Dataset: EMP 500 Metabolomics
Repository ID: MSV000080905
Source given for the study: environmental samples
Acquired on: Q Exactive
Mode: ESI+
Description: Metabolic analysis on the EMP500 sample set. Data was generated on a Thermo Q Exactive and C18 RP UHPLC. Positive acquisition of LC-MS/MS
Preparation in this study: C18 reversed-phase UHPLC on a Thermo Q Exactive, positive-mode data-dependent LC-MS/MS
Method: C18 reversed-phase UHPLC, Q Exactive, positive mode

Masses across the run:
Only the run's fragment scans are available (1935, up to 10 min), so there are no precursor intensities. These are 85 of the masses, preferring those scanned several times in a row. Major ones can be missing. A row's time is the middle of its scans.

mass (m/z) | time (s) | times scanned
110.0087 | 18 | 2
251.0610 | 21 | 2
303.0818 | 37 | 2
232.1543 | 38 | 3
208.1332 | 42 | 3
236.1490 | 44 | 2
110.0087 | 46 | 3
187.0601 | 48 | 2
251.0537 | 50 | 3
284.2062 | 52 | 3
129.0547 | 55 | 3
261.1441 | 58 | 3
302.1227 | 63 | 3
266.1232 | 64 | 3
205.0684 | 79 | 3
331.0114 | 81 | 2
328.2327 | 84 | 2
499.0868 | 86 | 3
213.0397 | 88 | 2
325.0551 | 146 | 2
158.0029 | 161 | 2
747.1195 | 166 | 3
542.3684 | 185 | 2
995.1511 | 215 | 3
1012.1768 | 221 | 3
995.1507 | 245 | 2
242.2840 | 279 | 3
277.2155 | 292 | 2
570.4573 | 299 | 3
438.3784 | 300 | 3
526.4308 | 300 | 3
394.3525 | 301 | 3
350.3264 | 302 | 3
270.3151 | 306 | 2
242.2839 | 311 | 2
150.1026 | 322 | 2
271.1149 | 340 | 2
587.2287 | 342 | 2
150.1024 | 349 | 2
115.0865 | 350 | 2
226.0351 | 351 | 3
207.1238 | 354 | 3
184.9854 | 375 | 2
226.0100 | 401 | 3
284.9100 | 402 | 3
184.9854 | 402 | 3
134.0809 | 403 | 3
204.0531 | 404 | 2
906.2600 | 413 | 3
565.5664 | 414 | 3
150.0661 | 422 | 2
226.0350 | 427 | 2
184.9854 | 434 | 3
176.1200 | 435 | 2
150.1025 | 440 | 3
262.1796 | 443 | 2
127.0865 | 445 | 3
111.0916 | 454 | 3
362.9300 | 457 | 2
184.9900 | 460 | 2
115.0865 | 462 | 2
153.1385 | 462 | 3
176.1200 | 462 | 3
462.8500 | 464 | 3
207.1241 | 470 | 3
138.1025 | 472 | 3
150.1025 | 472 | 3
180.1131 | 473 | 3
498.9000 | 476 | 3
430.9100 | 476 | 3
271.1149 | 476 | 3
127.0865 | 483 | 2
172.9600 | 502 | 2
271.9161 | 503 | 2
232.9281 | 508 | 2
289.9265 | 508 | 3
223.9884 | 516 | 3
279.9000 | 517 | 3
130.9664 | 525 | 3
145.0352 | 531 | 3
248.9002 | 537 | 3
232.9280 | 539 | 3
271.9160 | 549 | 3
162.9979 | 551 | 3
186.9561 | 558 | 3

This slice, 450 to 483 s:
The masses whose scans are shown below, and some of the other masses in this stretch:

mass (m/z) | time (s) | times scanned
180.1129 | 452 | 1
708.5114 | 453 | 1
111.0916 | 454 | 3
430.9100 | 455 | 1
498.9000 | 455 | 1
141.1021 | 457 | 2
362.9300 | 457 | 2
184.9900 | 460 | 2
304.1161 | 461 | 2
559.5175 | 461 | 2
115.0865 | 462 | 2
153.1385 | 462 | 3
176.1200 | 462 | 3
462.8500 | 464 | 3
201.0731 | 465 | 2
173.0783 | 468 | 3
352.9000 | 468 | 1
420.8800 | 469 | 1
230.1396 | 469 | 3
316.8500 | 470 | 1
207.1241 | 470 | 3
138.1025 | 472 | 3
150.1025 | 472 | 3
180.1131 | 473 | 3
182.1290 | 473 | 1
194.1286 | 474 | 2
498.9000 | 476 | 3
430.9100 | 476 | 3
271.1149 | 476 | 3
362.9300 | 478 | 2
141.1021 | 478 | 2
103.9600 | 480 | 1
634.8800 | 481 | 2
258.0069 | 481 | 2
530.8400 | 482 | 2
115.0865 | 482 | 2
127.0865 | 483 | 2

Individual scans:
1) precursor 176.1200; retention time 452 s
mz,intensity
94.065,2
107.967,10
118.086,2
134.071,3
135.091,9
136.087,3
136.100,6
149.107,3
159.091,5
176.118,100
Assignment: Tentative composition C10H14N3+.
Annotated peaks: 176.118 C10H14N3+ precursor | 159.091 C10H11N2+ loss of NH3 | 149.107 C9H13N2+ loss of HCN | 136.100 C8H12N2+• | 136.087 C7H10N3+ loss of C3H4 | 135.091 C8H11N2+ loss of C2H3N | 134.071 C7H8N3+ loss of C3H6 | 94.065 C6H8N+ loss of C4H6N2

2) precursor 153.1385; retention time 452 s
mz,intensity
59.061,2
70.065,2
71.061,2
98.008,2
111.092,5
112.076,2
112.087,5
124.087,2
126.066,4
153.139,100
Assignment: Tentative composition C9H17N2+.

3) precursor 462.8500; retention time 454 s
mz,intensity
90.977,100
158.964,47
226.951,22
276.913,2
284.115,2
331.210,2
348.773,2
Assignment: Probably not a sample metabolite as such: salt cluster ion, C4H8O10Cl2Na6K+.

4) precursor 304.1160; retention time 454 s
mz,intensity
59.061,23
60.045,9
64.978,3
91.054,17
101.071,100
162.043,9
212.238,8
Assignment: Low-mass fragments fit 101.071 C4H9N2O+, 91.054 C7H7+, 60.045 C2H6NO+, 59.061 C2H7N2+. Often a marker: 91.054 (benzyl or tropylium); isomers are possible.

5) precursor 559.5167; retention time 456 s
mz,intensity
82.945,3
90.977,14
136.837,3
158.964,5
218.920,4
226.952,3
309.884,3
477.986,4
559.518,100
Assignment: Reads as inorganic or metal-containing ion.

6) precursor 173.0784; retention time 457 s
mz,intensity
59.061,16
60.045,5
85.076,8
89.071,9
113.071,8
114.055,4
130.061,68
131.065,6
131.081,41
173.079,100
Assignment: Low-mass fragments fit 131.081 C5H11N2O2+, 114.055 C5H8NO2+, 113.071 C5H9N2O+.

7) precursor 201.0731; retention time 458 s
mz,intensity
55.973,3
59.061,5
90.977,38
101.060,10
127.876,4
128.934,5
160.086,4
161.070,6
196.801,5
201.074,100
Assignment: Tentative composition C7H14NaO5+. A better scan would help confirm this.

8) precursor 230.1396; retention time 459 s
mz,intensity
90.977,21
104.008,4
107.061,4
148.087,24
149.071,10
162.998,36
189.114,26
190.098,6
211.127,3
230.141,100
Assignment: Composition C12H16N5+; not identified further. A better scan would help confirm this.

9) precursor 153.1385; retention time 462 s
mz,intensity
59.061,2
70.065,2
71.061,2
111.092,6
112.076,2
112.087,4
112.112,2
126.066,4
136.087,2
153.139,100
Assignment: Tentative composition C9H17N2+.
Annotated peaks: 153.139 C9H17N2+ precursor | 112.112 C7H14N+ loss of C2H3N | 111.092 C6H11N2+ loss of C3H6 | 71.061 C3H7N2+ loss of C6H10 | 70.065 C4H8N+ loss of C5H9N | 59.061 C2H7N2+ loss of C7H10

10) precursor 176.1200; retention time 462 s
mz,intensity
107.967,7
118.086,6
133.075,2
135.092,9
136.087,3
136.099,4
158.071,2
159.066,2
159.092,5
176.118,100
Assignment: Tentative composition C10H14N3+.
Annotated peaks: 176.118 C10H14N3+ precursor | 159.092 C10H11N2+ loss of NH3 | 136.099 C8H12N2+• | 136.087 C7H10N3+ loss of C3H4 | 135.092 C8H11N2+ loss of C2H3N | 133.075 C8H9N2+ loss of C2H5N

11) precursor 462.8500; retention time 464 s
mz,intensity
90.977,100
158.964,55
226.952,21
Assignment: Probably not a sample metabolite as such: salt cluster ion, C4H8O10Cl2Na6K+.

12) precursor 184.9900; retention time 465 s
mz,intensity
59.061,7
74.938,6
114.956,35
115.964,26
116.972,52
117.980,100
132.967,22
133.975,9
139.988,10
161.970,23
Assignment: Reads as inorganic or metal-containing ion.

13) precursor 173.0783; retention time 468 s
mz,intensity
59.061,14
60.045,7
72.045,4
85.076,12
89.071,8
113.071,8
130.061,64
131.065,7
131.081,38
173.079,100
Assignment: Low-mass fragments fit 131.081 C5H11N2O2+, 113.071 C5H9N2O+.

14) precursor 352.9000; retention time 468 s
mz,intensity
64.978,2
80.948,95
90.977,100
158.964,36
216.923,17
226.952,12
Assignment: Reads as inorganic or metal-containing ion.

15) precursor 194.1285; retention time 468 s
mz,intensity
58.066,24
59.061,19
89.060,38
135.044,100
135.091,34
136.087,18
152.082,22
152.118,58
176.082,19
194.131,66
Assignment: Tentative composition C10H16N3O+. A better scan would help confirm this.
Annotated peaks: 194.131 C10H16N3O+ precursor | 152.118 C8H14N3+ loss of C2H2O | 152.082 C7H10N3O+ loss of C3H6 | 136.087 C7H10N3+ loss of C3H6O | 135.091 C8H11N2+ loss of C2H5NO | 59.061 C2H7N2+ | 58.066 C3H8N+

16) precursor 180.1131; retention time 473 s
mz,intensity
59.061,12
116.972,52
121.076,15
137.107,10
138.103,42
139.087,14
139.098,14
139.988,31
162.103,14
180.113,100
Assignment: Likely formula C9H13N3O ([M+H]+, ion C9H14N3O+).
Annotated peaks: 180.113 C9H14N3O+ precursor | 162.103 C9H12N3+ loss of H2O | 139.087 C7H11N2O+ loss of C2H3N | 138.103 C7H12N3+ loss of C2H2O | 137.107 C8H13N2+ loss of HNCO | 121.076 C7H9N2+ loss of C2H5NO | 59.061 C2H7N2+

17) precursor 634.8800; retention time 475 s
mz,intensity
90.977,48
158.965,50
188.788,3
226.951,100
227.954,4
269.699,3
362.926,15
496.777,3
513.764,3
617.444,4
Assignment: Reads as salt cluster ion.

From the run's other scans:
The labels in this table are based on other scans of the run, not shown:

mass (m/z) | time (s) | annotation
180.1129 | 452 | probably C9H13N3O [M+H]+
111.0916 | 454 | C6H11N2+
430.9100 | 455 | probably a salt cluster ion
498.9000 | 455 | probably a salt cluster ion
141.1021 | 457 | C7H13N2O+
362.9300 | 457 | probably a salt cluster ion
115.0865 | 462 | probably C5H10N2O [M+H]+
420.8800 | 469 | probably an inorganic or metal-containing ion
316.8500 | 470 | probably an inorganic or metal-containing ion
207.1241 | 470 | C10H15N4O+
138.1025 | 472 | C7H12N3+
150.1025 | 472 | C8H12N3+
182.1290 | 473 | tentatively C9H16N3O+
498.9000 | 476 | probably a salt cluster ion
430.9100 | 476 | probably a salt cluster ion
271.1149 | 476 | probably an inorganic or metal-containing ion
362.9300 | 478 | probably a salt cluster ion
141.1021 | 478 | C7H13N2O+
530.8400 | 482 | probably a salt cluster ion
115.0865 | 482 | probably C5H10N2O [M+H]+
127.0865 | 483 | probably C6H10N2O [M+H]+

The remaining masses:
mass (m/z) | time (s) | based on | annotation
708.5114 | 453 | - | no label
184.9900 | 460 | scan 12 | probably an inorganic or metal-containing ion
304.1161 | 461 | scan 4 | no label
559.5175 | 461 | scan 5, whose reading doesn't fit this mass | no label
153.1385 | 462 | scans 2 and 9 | tentatively C9H17N2+
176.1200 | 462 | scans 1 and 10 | tentatively C10H14N3+
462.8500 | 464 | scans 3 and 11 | probably a salt cluster ion
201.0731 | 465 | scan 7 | tentatively C7H14NaO5+
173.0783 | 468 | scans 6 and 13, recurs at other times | no label (perhaps background, or a peak's tail)
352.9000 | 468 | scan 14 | probably an inorganic or metal-containing ion
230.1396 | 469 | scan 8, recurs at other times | probably C12H16N5+ (perhaps background, or a peak's tail)
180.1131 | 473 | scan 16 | probably C9H13N3O [M+H]+
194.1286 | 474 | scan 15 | tentatively C10H16N3O+
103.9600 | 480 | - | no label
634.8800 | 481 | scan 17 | probably a salt cluster ion
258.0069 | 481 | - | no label